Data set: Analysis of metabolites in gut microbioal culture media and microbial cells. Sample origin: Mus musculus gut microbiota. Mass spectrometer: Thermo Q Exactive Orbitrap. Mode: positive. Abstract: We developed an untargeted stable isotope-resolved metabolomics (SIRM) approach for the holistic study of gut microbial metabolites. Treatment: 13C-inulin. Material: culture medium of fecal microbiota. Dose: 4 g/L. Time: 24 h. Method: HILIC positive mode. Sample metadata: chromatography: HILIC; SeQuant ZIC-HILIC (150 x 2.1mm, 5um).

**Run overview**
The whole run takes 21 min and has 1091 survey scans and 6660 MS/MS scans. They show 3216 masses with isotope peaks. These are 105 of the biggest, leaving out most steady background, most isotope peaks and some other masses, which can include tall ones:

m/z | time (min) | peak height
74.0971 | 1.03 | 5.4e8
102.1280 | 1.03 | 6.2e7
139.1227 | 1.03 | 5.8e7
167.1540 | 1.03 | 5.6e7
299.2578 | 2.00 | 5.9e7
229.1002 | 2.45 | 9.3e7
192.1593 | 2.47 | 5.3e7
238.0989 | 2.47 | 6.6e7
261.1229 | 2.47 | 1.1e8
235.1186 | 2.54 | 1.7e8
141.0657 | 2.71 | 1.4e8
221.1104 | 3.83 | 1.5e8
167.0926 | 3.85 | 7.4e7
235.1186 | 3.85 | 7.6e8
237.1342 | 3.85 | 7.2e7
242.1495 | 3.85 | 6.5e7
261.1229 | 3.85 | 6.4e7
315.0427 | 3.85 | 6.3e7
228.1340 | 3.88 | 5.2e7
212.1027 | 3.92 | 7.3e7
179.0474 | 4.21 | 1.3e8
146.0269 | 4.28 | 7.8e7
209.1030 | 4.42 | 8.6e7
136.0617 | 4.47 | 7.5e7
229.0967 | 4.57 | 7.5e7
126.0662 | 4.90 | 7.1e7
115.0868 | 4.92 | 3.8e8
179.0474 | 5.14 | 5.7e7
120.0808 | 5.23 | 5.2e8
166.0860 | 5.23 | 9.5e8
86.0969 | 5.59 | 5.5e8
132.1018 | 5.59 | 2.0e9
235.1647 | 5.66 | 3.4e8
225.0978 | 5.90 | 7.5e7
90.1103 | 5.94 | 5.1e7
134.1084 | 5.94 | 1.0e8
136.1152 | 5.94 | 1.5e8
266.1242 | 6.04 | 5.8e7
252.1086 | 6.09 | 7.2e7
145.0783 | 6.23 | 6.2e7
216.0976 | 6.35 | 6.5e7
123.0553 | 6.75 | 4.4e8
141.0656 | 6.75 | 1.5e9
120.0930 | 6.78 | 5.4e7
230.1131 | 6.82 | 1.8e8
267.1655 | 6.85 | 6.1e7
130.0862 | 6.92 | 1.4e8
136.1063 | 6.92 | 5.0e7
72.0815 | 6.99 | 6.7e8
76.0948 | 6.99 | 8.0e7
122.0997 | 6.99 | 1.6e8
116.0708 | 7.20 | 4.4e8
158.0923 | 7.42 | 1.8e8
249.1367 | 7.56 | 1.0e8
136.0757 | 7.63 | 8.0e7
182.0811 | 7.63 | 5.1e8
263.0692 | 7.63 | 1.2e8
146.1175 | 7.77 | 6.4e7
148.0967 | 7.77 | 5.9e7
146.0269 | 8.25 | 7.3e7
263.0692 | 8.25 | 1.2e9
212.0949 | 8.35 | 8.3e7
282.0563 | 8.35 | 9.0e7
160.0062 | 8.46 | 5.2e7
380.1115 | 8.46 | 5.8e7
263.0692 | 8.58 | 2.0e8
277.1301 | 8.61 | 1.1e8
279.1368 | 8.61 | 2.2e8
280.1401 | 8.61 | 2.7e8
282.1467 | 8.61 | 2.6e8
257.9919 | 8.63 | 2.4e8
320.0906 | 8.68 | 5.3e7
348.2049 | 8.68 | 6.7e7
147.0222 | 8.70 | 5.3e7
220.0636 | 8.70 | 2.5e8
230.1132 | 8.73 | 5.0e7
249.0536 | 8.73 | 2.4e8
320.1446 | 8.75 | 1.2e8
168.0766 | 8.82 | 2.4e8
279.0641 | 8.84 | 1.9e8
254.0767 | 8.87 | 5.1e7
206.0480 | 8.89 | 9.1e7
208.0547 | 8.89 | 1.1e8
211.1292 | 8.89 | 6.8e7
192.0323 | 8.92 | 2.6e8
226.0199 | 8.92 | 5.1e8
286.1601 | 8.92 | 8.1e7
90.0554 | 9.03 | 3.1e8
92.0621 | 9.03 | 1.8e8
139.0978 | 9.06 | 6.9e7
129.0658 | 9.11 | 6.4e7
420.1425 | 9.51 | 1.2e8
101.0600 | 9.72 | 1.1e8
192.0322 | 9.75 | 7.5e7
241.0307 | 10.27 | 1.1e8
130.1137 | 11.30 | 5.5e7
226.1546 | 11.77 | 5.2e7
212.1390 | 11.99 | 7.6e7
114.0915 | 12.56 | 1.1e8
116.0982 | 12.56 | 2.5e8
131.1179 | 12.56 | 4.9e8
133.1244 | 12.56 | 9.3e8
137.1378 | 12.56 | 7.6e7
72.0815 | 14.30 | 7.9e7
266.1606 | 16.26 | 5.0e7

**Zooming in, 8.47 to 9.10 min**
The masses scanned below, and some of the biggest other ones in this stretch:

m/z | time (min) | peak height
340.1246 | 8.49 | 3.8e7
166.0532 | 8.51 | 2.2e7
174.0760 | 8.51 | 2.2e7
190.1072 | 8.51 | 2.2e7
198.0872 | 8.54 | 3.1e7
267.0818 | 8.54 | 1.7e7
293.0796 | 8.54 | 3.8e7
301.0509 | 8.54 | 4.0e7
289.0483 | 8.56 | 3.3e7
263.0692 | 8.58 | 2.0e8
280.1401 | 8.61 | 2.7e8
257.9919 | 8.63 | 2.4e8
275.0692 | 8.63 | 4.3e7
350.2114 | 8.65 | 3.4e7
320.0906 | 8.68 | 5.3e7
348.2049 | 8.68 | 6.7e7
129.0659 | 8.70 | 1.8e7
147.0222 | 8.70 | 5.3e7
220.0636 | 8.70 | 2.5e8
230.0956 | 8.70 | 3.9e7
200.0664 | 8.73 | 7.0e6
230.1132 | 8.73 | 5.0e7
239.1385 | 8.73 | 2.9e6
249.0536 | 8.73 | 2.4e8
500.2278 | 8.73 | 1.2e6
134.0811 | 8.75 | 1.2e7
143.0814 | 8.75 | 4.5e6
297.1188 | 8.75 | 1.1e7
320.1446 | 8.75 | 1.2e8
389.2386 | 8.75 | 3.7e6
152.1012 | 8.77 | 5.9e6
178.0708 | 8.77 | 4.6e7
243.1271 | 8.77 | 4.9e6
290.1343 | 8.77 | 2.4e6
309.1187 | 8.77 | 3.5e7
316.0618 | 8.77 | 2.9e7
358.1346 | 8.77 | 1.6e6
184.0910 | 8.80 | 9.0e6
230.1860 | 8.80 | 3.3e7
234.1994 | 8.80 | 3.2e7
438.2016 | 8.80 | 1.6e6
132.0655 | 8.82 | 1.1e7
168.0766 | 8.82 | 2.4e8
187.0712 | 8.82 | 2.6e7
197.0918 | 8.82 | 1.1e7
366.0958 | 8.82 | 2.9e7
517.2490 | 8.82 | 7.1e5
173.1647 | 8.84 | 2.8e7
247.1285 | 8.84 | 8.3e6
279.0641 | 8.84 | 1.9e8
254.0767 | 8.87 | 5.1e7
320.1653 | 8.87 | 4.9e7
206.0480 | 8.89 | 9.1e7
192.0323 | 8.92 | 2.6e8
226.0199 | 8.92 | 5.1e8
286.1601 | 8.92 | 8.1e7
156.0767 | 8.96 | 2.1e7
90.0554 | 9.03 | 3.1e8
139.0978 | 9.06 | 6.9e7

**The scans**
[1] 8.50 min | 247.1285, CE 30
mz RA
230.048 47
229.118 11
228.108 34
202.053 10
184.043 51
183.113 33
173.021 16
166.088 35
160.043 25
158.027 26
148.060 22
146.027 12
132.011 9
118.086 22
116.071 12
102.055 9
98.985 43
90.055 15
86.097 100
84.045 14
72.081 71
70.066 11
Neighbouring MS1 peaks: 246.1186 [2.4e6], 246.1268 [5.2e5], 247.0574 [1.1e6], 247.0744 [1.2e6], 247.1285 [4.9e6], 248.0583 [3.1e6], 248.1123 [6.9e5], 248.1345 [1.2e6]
Likely formula C10H18N2O5 ([M+H]+, ion C10H19N2O5+). Estimated probability 0.94. Likely class: Carboxylic acids and derivatives.
Assigned peaks: 229.118 C10H17N2O4+ loss of H2O | 183.113 C9H15N2O2+ loss of CH2O2 + H2O | 148.060 C5H10NO4+ loss of C5H9NO | 118.086 C5H12NO2+ loss of C5H7NO3 | 116.071 C5H10NO2+ loss of C5H9NO3 | 102.055 C4H8NO2+ loss of C6H11NO3 | 90.055 C3H8NO2+ loss of C7H11NO3 | 86.097 C5H12N+ loss of C5H7NO5 | 84.045 C4H6NO+ loss of C6H13NO4 | 72.081 C4H10N+ loss of C6H9NO5 | 70.066 C4H8N+ loss of C6H11NO5

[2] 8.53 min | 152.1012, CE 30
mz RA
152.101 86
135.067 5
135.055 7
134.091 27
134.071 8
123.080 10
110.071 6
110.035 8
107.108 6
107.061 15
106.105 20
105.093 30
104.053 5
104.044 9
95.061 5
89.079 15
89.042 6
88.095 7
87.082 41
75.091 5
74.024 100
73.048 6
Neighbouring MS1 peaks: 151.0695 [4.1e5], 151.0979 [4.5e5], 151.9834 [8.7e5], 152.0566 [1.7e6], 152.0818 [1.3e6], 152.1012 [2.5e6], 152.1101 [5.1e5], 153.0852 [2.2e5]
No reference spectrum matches. Formula: undetermined. Small ions: 75.091 C3H11N2+. The spectrum may be mixed.

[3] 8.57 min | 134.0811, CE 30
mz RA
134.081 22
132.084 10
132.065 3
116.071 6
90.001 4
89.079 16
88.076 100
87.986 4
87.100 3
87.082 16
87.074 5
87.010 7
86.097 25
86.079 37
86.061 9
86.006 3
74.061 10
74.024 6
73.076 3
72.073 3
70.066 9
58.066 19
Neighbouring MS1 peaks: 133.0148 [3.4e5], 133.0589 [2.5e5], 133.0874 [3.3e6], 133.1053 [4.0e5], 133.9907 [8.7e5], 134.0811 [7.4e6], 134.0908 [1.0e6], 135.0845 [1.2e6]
Composition C5H12NO3+; not identified further. Another ion of the same compound would help confirm this. Estimated probability 0.94.

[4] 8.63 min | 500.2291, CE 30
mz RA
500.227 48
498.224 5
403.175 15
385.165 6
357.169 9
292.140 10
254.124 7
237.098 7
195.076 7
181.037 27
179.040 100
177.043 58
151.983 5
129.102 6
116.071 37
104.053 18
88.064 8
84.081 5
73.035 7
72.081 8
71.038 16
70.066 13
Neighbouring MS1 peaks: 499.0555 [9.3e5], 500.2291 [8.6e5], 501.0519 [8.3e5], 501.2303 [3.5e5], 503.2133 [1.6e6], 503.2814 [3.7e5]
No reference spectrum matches. Formula: undetermined. Small ions: 129.102 C6H13N2O+, 116.071 C5H10NO2+, 84.081 C5H10N+, 72.081 C4H10N+, 70.066 C4H8N+.

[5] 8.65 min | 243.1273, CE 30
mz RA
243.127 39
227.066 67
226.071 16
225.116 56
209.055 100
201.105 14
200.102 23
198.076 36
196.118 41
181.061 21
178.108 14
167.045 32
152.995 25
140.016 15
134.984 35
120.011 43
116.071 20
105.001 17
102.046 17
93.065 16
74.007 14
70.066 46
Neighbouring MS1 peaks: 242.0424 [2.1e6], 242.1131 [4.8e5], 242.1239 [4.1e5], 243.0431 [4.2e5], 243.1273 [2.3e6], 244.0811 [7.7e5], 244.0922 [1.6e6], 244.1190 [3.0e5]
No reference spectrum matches. Formula: undetermined. Mass differences fit H2O to 225.116.

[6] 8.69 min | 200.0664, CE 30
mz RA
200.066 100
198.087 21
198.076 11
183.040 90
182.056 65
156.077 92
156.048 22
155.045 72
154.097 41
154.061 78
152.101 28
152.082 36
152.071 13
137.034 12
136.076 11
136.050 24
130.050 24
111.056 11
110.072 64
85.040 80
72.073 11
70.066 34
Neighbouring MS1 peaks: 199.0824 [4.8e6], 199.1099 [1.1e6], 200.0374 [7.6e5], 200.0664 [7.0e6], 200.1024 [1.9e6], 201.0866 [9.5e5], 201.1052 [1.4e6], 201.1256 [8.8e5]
Likely formula C7H9N3O4 ([M+H]+, ion C7H10N3O4+). Estimated probability 0.85.
Assigned peaks: 200.066 C7H10N3O4+ precursor | 183.040 C7H7N2O4+ loss of NH3 | 182.056 C7H8N3O3+ loss of H2O | 156.077 C6H10N3O2+ loss of CO2 | 155.045 C6H7N2O3+ loss of CH3NO | 154.061 C6H8N3O2+ loss of CH2O2 | 137.034 C6H5N2O2+ loss of CH5NO2 | 136.050 C6H6N3O+ loss of CH2O2 + H2O | 130.050 C5H8NO3+ loss of C2H2N2O | 111.056 C5H7N2O+ loss of C2H3NO3 | 110.072 C5H8N3+ loss of C2H2O4 | 85.040 C3H5N2O+ loss of C4H5NO3 | 70.066 C4H8N+ loss of C3H2N2O4

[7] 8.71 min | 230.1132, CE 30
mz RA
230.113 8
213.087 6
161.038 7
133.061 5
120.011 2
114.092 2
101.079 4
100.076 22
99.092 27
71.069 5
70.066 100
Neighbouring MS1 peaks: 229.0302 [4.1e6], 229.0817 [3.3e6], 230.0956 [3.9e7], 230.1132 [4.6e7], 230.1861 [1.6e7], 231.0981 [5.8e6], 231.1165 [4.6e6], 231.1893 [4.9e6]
Likely formula C9H15N3O4 ([M+H]+, ion C9H16N3O4+). Estimated probability 0.99.
Possible structures for C9H15N3O4 [M+H]+ (probability): prolylasparagine, NC(=O)CC(NC(=O)C1CCCN1)C(=O)O: 0.43 | Pro-Gly-Gly, O=C(O)CNC(=O)CNC(=O)C1CCCN1: 0.04 | something else: 0.53
Assigned peaks: 230.113 C9H16N3O4+ precursor | 213.087 C9H13N2O4+ loss of NH3 | 133.061 C4H9N2O3+ loss of C5H7NO | 100.076 C5H10NO+ loss of C4H6N2O3 | 99.092 C5H11N2+ loss of C4H5NO4 | 70.066 C4H8N+ loss of C5H8N2O4

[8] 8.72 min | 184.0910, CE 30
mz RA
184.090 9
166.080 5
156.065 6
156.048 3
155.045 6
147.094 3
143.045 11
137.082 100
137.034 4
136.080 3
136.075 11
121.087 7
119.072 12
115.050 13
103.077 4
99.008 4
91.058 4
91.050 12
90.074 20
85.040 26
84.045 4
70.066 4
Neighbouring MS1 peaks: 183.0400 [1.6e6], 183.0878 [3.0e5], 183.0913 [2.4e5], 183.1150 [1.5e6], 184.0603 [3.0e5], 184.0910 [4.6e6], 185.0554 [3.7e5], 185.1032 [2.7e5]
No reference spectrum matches. Formula: undetermined.

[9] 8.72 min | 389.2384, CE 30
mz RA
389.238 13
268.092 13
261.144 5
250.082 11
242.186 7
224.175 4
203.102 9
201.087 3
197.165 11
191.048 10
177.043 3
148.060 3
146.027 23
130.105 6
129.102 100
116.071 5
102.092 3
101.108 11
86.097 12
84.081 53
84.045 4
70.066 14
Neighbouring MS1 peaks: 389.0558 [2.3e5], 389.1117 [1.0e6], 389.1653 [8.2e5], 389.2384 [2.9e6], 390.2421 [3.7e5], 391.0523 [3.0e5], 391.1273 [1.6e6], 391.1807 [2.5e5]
Likely formula C17H32N4O6 ([M+H]+, ion C17H33N4O6+). Estimated probability 0.97. Likely class: Polypeptides.
Assigned peaks: 389.238 C17H33N4O6+ precursor | 261.144 C11H21N2O5+ loss of C6H12N2O | 242.186 C12H24N3O2+ loss of C5H9NO4 | 224.175 C12H22N3O+ loss of C5H11NO5 | 203.102 C8H15N2O4+ loss of C9H18N2O2 | 197.165 C11H21N2O+ loss of C6H12N2O5 | 129.102 C6H13N2O+ | 116.071 C5H10NO2+ | 101.108 C5H13N2+ | 86.097 C5H12N+ | 84.081 C5H10N+ | 70.066 C4H8N+

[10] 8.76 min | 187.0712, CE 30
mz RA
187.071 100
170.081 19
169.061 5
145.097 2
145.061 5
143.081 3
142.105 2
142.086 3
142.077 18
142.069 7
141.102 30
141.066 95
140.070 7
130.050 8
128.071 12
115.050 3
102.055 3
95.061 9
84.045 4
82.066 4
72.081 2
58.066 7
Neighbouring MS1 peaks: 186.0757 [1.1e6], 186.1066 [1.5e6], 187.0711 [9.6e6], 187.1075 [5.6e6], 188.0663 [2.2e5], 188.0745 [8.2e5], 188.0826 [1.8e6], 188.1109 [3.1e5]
Likely formula C7H10N2O4 ([M+H]+, ion C7H11N2O4+). Estimated probability 0.90. Likely class: Carboxylic acids and derivatives.
Assigned peaks: 187.071 C7H11N2O4+ precursor | 169.061 C7H9N2O3+ loss of H2O | 145.061 C5H9N2O3+ loss of C2H2O | 141.066 C6H9N2O2+ loss of CH2O2 | 130.050 C5H8NO3+ loss of C2H3NO | 128.071 C6H10NO2+ loss of CHNO2 | 95.061 C5H7N2+ loss of C2H4O4 | 82.066 C5H8N+ loss of C2H3NO4 | 58.066 C3H8N+ loss of C4H3NO4

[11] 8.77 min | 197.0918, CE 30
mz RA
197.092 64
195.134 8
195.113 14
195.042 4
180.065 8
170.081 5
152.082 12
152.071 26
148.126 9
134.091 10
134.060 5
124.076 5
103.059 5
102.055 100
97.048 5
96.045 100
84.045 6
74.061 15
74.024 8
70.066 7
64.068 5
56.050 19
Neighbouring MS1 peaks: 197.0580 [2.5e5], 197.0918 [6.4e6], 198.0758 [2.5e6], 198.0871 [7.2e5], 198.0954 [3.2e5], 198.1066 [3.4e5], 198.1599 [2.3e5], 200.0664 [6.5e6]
Composition C9H13N2O3+; not identified further. Estimated probability 0.98.
Assigned peaks: 197.092 C9H13N2O3+ precursor | 180.065 C9H10NO3+ loss of NH3 | 170.081 C8H12NO3+ loss of HCN | 152.071 C8H10NO2+ loss of CH3NO | 134.060 C8H8NO+ loss of CH5NO2 | 124.076 C7H10NO+ loss of C2H3NO2 | 102.055 C4H8NO2+ loss of C5H5NO | 96.045 C5H6NO+ loss of C4H7NO2 | 84.045 C4H6NO+ loss of C5H7NO2 | 74.061 C3H8NO+ loss of C6H5NO2 | 74.024 C2H4NO2+ loss of C7H9NO | 70.066 C4H8N+ loss of C5H5NO3 | 56.050 C3H6N+ loss of C6H7NO3

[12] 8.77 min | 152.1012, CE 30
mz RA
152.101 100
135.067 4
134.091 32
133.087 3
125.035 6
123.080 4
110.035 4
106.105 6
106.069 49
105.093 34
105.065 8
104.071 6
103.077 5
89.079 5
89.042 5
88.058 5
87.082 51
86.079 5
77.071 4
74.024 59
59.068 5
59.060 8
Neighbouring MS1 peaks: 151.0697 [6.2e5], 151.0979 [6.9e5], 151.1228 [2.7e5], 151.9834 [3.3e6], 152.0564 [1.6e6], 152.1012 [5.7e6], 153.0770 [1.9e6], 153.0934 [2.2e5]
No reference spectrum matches. Formula: undetermined. Mass differences fit H2O to 134.091. Small ions: 77.071 C2H9N2O+, 59.060 C2H7N2+. The spectrum may be mixed.

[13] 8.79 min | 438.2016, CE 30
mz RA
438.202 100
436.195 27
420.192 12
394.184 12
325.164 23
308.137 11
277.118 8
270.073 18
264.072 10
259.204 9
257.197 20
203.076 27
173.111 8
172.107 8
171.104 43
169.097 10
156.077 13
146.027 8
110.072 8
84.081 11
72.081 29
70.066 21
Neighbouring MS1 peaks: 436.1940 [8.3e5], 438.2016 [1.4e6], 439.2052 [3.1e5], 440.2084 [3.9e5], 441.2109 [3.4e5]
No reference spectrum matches. Formula: undetermined. Mass differences fit H2O to 420.192. Small ions: 156.077 C6H10N3O2+, 110.072 C5H8N3+, 84.081 C5H10N+, 72.081 C4H10N+, 70.066 C4H8N+.

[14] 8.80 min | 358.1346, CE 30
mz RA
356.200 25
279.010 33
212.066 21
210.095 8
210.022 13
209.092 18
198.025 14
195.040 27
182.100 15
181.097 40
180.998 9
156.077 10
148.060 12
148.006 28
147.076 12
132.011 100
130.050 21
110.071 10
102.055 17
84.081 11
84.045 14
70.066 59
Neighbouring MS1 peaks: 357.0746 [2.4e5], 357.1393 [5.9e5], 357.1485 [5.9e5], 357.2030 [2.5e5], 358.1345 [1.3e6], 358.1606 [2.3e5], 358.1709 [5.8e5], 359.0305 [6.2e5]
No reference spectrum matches. Formula: undetermined. Small ions: 156.077 C6H10N3O2+, 147.076 C5H11N2O3+, 130.050 C5H8NO3+, 110.071 C5H8N3+, 102.055 C4H8NO2+, 84.081 C5H10N+, 84.045 C4H6NO+, 70.066 C4H8N+.

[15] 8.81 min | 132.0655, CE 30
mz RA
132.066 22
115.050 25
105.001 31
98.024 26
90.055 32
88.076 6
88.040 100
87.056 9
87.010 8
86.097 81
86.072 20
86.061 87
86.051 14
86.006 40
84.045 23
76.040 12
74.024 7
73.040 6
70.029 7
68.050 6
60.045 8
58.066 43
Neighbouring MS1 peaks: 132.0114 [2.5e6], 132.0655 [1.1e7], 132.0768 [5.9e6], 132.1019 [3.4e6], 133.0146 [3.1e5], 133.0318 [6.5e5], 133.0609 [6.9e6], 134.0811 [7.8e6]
Likely formula C5H9NO3 ([M+H]+, ion C5H10NO3+). Estimated probability 0.94.
Assigned peaks: 132.066 C5H10NO3+ precursor | 98.024 C4H4NO2+ | 90.055 C3H8NO2+ loss of C2H2O | 88.076 C4H10NO+ loss of CO2 | 88.040 C3H6NO2+ loss of C2H4O | 86.061 C4H8NO+ loss of CH2O2 | 84.045 C4H6NO+ loss of CH4O2 | 76.040 C2H6NO2+ loss of C3H4O | 74.024 C2H4NO2+ loss of C3H6O | 70.029 C3H4NO+ loss of C2H6O2 | 68.050 C4H6N+ loss of CH2O2 + H2O | 60.045 C2H6NO+ loss of C3H4O2 | 58.066 C3H8N+ loss of C2H2O3

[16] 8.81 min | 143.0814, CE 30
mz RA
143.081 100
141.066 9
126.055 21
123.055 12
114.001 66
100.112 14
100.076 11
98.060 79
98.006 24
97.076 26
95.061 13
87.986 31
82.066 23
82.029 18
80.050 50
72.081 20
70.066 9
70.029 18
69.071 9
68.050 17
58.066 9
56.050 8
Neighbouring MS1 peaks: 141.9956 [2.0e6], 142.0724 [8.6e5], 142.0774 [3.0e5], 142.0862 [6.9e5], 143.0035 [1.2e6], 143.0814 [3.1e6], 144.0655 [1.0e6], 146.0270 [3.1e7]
Likely formula C6H10N2O2 ([M+H]+, ion C6H11N2O2+). Estimated probability 0.78.
Assigned peaks: 143.081 C6H11N2O2+ precursor | 126.055 C6H8NO2+ loss of NH3 | 100.076 C5H10NO+ loss of HNCO | 98.060 C5H8NO+ loss of CH3NO | 97.076 C5H9N2+ loss of CH2O2 | 95.061 C5H7N2+ loss of CH4O2 | 82.066 C5H8N+ loss of CH3NO2 | 82.029 C4H4NO+ loss of C2H7NO | 80.050 C5H6N+ loss of CH5NO2 | 72.081 C4H10N+ loss of C2HNO2 | 70.066 C4H8N+ loss of C2H3NO2 | 70.029 C3H4NO+ loss of C3H7NO | 69.071 C5H9+ loss of CH2N2O2 | 68.050 C4H6N+ loss of C2H5NO2 | 58.066 C3H8N+ loss of C3H3NO2 | 56.050 C3H6N+ loss of C3H5NO2

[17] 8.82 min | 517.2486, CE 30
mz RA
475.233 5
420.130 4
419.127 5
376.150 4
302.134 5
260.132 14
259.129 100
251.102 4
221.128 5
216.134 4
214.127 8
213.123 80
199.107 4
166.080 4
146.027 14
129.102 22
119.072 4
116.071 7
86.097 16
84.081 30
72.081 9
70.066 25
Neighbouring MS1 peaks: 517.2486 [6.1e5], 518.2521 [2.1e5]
The ion at 259.129 would be the monomer if this is a proton-bound dimer. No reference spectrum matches. Formula: undetermined. Small ions: 129.102 C6H13N2O+, 116.071 C5H10NO2+, 86.097 C5H12N+, 84.081 C5H10N+, 72.081 C4H10N+, 70.066 C4H8N+.

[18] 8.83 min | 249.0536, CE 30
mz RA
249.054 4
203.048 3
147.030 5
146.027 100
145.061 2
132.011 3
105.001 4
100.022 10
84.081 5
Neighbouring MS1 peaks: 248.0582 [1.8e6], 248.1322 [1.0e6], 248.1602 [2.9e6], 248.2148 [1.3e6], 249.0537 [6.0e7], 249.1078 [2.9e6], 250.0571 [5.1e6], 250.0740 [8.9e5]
Likely formula C8H12N2O5S ([M+H]+, ion C8H13N2O5S+). Estimated probability 1.00. Likely class: Carboxylic acids and derivatives.
Possible structures for C8H12N2O5S [M+H]+ (probability): CC1(C(=O)NCC(=O)O)NC(C(=O)O)CS1 (in silico): 0.16 | O=C(O)CNC(=O)C1CSCC(C(=O)O)N1 (in silico): 0.03 | something else: 0.81
Assigned peaks: 249.054 C8H13N2O5S+ precursor | 146.027 C5H8NO2S+ loss of C3H5NO3 | 100.022 C4H6NS+ loss of C4H7NO5 | 84.081 C5H10N+ loss of C3H3NO5S

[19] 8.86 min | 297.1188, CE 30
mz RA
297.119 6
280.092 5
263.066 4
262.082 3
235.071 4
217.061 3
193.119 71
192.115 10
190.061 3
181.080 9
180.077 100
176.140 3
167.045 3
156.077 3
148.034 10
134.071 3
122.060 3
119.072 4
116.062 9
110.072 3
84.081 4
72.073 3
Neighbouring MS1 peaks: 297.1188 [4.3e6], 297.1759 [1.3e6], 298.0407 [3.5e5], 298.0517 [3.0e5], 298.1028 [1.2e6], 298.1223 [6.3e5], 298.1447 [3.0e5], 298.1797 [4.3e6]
Ion formula probably C12H17N4O5+. Estimated probability 0.63.
Assigned peaks: 297.119 C12H17N4O5+ precursor | 280.092 C12H14N3O5+ loss of NH3 | 180.077 C8H10N3O2+ loss of C4H7NO3

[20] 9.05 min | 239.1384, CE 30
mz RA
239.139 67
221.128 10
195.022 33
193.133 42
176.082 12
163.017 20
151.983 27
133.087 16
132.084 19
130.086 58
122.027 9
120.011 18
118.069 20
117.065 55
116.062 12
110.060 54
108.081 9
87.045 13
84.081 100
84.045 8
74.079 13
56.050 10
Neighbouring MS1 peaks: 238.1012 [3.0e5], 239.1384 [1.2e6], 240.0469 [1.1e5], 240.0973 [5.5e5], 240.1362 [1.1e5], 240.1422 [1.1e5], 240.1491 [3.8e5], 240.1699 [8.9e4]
Ion formula probably C12H19N2O3+. Estimated probability 0.76. Likely class: Carboxylic acids and derivatives.
Assigned peaks: 239.139 C12H19N2O3+ precursor | 193.133 C11H17N2O+ loss of CH2O2 | 130.086 C6H12NO2+ loss of C6H7NO | 117.065 C4H9N2O2+ loss of C8H10O | 116.062 C9H8+• | 110.060 C6H8NO+ loss of C6H11NO2 | 108.081 C7H10N+ loss of C5H9NO3 | 87.045 C4H7O2+ loss of C8H12N2O | 84.081 C5H10N+ loss of C7H9NO3 | 84.045 C4H6NO+ loss of C8H13NO2 | 56.050 C3H6N+ loss of C9H13NO3

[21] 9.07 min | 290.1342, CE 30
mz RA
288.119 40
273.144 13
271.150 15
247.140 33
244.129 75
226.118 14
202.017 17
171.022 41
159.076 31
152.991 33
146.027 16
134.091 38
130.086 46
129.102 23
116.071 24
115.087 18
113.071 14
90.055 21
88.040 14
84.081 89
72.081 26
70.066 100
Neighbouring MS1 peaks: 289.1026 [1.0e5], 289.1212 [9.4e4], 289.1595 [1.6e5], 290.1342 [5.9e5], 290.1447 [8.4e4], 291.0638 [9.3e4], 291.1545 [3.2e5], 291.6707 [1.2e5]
Likely formula C11H19N3O6 ([M+H]+, ion C11H20N3O6+). Estimated probability 0.91.
Assigned peaks: 244.129 C10H18N3O4+ loss of CH2O2 | 159.076 C6H11N2O3+ loss of C5H9NO3 | 130.086 C6H12NO2+ loss of C5H8N2O4 | 129.102 C6H13N2O+ loss of C5H7NO5 | 116.071 C5H10NO2+ loss of C6H10N2O4 | 115.087 C5H11N2O+ loss of C6H9NO5 | 113.071 C5H9N2O+ loss of C6H11NO5 | 90.055 C3H8NO2+ | 88.040 C3H6NO2+ | 84.081 C5H10N+ | 72.081 C4H10N+ | 70.066 C4H8N+

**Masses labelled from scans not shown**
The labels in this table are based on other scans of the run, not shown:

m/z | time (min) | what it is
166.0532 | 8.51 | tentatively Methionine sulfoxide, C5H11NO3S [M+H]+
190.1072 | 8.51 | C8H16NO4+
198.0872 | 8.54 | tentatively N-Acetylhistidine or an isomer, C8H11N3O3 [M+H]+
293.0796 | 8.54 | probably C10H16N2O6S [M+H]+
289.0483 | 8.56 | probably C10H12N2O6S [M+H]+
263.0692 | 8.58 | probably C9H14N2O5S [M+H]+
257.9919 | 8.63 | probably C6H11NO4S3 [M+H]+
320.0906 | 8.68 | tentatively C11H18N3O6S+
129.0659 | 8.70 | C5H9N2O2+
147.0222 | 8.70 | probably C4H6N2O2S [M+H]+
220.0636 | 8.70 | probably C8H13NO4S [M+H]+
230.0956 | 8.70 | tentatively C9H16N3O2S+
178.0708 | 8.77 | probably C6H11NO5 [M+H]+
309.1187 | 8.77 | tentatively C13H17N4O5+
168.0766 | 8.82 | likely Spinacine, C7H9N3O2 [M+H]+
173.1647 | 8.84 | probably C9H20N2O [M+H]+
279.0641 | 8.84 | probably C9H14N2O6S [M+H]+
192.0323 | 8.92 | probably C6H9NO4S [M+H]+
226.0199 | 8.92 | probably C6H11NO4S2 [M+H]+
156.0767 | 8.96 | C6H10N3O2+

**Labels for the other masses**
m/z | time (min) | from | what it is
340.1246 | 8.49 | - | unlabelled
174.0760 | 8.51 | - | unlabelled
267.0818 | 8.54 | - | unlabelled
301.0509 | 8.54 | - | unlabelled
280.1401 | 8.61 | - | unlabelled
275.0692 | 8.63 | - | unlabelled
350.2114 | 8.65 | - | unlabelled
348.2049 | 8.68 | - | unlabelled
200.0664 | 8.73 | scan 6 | probably C7H9N3O4 [M+H]+
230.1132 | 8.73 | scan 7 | probably C9H15N3O4 [M+H]+
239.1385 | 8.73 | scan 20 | tentatively C12H19N2O3+
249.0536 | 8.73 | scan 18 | probably C8H12N2O5S [M+H]+
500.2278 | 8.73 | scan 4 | unlabelled
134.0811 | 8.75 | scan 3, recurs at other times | probably C5H12NO3+ (perhaps background, or a peak's tail)
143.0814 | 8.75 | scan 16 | probably C6H10N2O2 [M+H]+
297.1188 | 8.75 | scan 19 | tentatively C12H17N4O5+
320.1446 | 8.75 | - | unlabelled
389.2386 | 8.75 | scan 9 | probably C17H32N4O6 [M+H]+
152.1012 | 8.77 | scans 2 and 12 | unlabelled
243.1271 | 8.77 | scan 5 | unlabelled
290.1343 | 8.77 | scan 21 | probably C11H19N3O6 [M+H]+
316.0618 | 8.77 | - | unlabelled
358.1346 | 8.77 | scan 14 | unlabelled
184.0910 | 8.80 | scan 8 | unlabelled
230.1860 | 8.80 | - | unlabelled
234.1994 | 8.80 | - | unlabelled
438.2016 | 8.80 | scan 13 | unlabelled
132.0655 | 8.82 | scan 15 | probably C5H9NO3 [M+H]+
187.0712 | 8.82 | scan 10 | probably C7H10N2O4 [M+H]+
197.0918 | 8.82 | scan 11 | C9H13N2O3+
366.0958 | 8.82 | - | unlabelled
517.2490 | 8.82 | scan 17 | unlabelled
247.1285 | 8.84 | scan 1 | probably C10H18N2O5 [M+H]+
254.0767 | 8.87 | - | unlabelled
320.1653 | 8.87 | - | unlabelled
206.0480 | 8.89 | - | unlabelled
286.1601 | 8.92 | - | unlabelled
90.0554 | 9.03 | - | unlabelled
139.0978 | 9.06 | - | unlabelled